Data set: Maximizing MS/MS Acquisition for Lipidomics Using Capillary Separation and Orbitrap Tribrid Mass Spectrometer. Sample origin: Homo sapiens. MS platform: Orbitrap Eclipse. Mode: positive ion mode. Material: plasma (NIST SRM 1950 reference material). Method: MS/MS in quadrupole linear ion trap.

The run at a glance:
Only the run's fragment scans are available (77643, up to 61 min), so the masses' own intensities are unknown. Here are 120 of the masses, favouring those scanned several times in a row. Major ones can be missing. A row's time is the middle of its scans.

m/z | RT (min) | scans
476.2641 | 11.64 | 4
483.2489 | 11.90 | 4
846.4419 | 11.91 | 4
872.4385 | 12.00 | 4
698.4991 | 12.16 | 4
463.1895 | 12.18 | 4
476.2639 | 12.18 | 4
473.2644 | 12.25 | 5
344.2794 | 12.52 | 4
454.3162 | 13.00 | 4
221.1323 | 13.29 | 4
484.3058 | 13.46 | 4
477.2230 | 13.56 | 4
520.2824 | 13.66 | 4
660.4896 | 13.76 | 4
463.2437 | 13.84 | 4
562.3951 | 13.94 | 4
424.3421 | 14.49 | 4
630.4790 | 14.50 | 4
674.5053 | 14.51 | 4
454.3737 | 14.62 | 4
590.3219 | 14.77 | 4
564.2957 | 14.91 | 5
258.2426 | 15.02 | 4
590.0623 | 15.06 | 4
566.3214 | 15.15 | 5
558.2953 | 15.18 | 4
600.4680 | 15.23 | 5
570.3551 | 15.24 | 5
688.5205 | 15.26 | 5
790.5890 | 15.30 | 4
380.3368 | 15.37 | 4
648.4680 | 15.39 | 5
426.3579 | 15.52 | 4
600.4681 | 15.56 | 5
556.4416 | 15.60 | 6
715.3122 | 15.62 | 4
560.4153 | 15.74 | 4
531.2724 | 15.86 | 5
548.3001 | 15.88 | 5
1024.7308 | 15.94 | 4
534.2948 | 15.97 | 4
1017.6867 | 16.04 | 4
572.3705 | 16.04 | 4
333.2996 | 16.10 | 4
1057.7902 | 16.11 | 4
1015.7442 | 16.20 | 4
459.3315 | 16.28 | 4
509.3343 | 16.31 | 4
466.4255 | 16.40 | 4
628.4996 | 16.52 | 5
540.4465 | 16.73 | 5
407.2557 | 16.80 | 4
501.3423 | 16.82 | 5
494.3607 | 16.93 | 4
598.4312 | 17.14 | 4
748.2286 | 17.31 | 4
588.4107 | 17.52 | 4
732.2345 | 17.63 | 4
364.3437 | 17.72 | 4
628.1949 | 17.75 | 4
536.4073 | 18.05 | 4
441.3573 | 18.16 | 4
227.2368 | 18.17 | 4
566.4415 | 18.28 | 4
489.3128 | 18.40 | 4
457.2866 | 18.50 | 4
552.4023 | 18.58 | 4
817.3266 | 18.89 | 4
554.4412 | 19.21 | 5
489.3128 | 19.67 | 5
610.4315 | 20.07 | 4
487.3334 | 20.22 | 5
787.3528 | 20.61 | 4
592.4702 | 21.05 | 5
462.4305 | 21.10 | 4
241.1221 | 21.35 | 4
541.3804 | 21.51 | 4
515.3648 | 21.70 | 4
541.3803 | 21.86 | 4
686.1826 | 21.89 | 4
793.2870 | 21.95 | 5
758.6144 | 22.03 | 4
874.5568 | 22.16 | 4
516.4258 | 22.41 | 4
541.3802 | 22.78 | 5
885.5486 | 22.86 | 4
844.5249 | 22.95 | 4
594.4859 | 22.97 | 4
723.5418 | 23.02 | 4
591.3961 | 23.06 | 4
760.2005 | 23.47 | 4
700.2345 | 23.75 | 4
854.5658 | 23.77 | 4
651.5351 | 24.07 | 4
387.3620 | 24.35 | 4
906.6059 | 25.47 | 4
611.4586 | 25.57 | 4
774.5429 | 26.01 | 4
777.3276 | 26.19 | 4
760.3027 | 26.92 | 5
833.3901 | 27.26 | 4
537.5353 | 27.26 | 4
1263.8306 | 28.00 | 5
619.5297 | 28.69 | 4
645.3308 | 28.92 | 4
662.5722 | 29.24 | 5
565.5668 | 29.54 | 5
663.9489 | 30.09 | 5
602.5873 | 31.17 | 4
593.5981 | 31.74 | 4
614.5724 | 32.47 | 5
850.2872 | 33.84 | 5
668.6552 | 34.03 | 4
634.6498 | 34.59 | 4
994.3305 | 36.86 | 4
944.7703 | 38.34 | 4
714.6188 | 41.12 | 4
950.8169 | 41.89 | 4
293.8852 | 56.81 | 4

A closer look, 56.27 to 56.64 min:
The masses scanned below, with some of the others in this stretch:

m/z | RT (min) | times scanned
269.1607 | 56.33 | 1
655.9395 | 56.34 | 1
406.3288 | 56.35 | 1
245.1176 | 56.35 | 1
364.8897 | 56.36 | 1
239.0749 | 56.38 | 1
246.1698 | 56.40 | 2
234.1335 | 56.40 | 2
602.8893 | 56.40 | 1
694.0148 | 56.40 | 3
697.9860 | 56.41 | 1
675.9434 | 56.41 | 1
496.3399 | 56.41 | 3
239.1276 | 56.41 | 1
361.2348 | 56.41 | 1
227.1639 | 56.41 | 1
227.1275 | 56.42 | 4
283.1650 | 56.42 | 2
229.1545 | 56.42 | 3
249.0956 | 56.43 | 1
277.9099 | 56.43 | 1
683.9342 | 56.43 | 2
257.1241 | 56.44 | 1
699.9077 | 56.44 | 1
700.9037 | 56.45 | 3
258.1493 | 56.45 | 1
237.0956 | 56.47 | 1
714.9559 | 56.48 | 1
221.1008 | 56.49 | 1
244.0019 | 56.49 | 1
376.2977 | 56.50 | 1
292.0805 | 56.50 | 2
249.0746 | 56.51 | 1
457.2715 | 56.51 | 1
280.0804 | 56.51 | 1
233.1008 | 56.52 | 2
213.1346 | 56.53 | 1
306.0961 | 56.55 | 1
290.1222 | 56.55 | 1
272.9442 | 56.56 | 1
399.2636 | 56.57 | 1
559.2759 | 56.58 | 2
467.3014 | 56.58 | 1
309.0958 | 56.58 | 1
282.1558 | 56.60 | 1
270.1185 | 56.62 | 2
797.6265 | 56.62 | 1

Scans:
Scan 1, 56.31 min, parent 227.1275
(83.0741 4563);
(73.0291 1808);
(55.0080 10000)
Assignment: Ion formula C12H19O4+; adduct and structure open. A better scan would help confirm this. Some main peaks are unassigned, so the spectrum may be mixed.

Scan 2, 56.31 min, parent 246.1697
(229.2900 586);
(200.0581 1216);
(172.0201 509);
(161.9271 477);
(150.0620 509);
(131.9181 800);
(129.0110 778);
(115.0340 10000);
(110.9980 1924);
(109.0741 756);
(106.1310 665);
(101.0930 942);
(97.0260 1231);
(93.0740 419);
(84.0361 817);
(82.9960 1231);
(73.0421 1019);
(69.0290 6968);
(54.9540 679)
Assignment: Best ion formula, uncertain: C12H24NO4+. Some main peaks are unassigned, so the spectrum may be mixed.

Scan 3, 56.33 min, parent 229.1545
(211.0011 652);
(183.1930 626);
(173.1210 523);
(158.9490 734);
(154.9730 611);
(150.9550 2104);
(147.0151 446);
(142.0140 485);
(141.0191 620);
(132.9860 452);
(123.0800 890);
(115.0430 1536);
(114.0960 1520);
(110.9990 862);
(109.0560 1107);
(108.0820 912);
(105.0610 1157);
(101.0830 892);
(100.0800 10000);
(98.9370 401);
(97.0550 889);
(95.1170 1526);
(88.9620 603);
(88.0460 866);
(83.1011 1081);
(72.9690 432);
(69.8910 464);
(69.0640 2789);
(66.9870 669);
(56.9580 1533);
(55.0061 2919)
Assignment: Best ion formula, uncertain: C11H21N2O3+. A better scan would help confirm this.

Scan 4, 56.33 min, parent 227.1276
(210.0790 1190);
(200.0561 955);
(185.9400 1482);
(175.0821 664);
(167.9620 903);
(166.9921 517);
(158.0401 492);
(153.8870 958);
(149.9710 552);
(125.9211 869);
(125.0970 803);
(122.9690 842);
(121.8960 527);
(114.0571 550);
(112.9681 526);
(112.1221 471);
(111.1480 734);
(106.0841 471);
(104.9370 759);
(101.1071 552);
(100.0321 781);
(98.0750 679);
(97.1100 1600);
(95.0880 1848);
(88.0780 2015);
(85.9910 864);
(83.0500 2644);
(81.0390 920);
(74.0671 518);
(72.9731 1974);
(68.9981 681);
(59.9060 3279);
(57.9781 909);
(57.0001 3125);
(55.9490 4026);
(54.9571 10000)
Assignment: Ion formula C12H19O4+; adduct and structure open. A better scan would help confirm this. Some main peaks are unassigned, so the spectrum may be mixed.

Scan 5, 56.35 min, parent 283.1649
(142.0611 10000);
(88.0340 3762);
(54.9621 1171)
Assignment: Best ion formula, uncertain: C14H23N2O4+. A better scan would help confirm this. (p = 0.72).
Possible structures for C7H11NO2 [2M+H]+ (probability): 1-morpholin-4-ylprop-2-en-1-one, C=CC(=O)N1CCOCC1: 24%; none of these: 76%

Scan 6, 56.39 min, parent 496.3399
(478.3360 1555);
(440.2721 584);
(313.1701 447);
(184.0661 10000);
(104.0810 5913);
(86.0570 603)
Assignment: Best ion formula, uncertain: C24H51NO7P+. A better scan would help confirm this.

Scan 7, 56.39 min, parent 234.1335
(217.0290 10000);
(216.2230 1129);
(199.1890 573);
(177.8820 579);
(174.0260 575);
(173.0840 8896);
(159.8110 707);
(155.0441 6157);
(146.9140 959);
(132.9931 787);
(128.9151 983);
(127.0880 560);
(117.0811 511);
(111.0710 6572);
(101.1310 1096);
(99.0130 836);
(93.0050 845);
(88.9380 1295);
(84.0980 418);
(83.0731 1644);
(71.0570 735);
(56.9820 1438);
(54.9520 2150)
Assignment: Best ion formula, uncertain: C10H20NO5+. Some main peaks are unassigned, so the spectrum may be mixed.

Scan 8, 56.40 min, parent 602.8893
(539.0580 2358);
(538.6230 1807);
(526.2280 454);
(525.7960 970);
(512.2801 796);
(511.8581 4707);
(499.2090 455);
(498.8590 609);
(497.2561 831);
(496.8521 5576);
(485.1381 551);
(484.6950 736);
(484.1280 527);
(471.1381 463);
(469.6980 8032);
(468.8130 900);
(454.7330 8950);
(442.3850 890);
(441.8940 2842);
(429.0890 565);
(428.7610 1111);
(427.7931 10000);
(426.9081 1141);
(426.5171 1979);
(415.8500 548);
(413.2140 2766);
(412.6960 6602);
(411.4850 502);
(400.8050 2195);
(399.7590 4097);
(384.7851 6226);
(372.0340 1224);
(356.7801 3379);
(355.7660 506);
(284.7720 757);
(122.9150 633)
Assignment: Likely inorganic or metal-containing ion. (p = 0.65)

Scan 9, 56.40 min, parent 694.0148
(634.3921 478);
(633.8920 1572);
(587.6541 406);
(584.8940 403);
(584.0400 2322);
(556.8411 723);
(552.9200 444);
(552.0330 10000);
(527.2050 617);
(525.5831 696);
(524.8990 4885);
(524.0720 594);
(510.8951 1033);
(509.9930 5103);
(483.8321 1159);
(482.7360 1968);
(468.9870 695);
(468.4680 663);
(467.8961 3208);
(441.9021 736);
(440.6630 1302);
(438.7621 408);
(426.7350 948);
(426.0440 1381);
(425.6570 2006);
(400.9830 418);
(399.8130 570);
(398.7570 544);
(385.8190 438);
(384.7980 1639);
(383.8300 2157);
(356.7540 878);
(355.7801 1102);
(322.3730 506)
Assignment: Likely inorganic or metal-containing ion. (p = 0.65)

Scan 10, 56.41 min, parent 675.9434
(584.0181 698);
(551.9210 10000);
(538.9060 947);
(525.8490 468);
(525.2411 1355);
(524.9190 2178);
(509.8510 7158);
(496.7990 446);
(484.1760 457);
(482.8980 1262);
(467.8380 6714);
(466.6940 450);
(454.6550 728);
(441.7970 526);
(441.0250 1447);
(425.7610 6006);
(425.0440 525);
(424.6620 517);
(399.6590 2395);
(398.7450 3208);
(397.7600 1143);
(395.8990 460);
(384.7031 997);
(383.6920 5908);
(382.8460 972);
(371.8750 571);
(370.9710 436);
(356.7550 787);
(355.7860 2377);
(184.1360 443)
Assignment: Likely inorganic or metal-containing ion. (p = 0.65)

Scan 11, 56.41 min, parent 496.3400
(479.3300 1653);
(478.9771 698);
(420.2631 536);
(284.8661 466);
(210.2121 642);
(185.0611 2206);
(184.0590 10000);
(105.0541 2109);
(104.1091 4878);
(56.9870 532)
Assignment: Best ion formula, uncertain: C24H51NO7P+. (p = 0.90). Likely class: Glycerophospholipids.
Fragment ions: 105.0541 C4H9O3+; 184.0590 C8H10NO4+

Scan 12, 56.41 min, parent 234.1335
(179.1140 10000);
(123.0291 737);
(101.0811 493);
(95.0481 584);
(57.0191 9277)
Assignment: Best ion formula, uncertain: C10H20NO5+. (p = 0.76).
Fragment ions: 95.0481 C6H7O+; 123.0291 C3H7O5+ (loss of C7H13N)

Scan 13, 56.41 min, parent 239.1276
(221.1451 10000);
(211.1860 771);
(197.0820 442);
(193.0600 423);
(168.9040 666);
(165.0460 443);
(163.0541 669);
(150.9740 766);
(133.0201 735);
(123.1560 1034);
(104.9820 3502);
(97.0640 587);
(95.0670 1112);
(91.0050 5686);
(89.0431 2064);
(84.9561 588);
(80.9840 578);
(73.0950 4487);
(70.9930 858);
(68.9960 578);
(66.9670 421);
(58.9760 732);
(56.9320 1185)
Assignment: Best ion formula, uncertain: C13H19O4+. A better scan would help confirm this. Some main peaks are unassigned, so the spectrum may be mixed.

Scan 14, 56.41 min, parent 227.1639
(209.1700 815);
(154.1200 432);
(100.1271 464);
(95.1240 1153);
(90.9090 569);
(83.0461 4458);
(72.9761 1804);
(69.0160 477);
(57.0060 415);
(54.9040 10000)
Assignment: Best ion formula, uncertain: C13H23O3+. This spectrum alone may not be enough to confirm it. Some main peaks are unassigned, so the spectrum may be mixed.

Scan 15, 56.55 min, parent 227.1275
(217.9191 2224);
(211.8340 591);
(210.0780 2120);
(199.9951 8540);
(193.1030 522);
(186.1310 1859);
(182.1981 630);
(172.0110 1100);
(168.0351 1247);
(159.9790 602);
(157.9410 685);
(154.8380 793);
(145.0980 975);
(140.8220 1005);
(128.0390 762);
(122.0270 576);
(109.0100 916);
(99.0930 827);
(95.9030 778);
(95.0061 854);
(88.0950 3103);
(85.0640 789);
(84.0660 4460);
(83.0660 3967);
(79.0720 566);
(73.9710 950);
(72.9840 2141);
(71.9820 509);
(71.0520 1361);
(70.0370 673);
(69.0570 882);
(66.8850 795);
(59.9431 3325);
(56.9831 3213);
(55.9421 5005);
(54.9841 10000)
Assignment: Ion formula C12H19O4+; adduct and structure open. A better scan would help confirm this. Some main peaks are unassigned, so the spectrum may be mixed.

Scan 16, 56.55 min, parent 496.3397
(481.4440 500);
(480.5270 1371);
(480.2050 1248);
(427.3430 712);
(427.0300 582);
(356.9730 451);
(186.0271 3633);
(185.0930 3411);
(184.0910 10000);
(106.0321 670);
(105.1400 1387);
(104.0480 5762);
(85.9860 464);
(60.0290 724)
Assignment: Ion formula C24H51NO7P+; adduct and structure open. A better scan would help confirm this. Some main peaks are unassigned, so the spectrum may be mixed.

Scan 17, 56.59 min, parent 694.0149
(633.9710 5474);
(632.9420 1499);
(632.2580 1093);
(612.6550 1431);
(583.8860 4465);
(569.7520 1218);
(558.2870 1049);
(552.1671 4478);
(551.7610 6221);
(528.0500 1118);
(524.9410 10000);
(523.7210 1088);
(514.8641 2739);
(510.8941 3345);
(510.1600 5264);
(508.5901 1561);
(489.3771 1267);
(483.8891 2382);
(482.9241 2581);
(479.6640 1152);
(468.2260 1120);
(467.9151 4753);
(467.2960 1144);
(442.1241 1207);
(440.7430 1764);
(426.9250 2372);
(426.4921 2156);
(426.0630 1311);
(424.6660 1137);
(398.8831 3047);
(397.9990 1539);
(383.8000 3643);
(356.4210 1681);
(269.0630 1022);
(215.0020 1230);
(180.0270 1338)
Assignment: Likely inorganic or metal-containing ion. (p = 0.65)

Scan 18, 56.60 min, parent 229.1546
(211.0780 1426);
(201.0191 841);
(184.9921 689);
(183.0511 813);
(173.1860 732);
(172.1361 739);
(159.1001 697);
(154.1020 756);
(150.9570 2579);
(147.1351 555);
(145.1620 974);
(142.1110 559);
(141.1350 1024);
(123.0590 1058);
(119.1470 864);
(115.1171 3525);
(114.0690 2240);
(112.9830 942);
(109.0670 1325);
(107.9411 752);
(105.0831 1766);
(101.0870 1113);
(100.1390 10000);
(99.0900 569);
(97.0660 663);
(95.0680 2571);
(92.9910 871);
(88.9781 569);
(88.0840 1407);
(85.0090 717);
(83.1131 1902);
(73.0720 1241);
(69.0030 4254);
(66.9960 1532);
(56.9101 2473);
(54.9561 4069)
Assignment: Best ion formula, uncertain: C11H21N2O3+. A better scan would help confirm this.

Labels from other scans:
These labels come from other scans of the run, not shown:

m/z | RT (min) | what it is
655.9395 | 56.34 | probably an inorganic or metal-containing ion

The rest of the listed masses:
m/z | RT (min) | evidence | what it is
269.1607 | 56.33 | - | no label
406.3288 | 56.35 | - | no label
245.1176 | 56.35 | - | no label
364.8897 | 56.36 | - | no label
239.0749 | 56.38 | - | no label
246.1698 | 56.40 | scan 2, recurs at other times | tentatively C12H24NO4+ (the spectrum may be mixed) (perhaps background, or a peak's tail)
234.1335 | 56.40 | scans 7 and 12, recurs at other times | tentatively C10H20NO5+ (the spectrum may be mixed) (perhaps background, or a peak's tail)
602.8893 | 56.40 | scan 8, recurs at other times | probably an inorganic or metal-containing ion (perhaps background, or a peak's tail)
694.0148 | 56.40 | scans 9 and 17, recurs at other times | probably an inorganic or metal-containing ion (perhaps background, or a peak's tail)
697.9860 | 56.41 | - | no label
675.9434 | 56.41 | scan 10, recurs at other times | probably an inorganic or metal-containing ion (perhaps background, or a peak's tail)
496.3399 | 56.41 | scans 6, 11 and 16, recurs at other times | tentatively C24H51NO7P+ (perhaps background, or a peak's tail)
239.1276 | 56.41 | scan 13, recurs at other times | tentatively C13H19O4+ (the spectrum may be mixed) (perhaps background, or a peak's tail)
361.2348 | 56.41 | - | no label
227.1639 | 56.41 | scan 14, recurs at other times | tentatively C13H23O3+ (the spectrum may be mixed) (perhaps background, or a peak's tail)
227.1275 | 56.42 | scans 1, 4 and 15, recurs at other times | probably C12H19O4+ (the spectrum may be mixed) (perhaps background, or a peak's tail)
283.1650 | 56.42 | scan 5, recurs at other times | tentatively C14H23N2O4+ (perhaps background, or a peak's tail)
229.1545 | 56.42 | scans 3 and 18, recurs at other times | tentatively C11H21N2O3+ (perhaps background, or a peak's tail)
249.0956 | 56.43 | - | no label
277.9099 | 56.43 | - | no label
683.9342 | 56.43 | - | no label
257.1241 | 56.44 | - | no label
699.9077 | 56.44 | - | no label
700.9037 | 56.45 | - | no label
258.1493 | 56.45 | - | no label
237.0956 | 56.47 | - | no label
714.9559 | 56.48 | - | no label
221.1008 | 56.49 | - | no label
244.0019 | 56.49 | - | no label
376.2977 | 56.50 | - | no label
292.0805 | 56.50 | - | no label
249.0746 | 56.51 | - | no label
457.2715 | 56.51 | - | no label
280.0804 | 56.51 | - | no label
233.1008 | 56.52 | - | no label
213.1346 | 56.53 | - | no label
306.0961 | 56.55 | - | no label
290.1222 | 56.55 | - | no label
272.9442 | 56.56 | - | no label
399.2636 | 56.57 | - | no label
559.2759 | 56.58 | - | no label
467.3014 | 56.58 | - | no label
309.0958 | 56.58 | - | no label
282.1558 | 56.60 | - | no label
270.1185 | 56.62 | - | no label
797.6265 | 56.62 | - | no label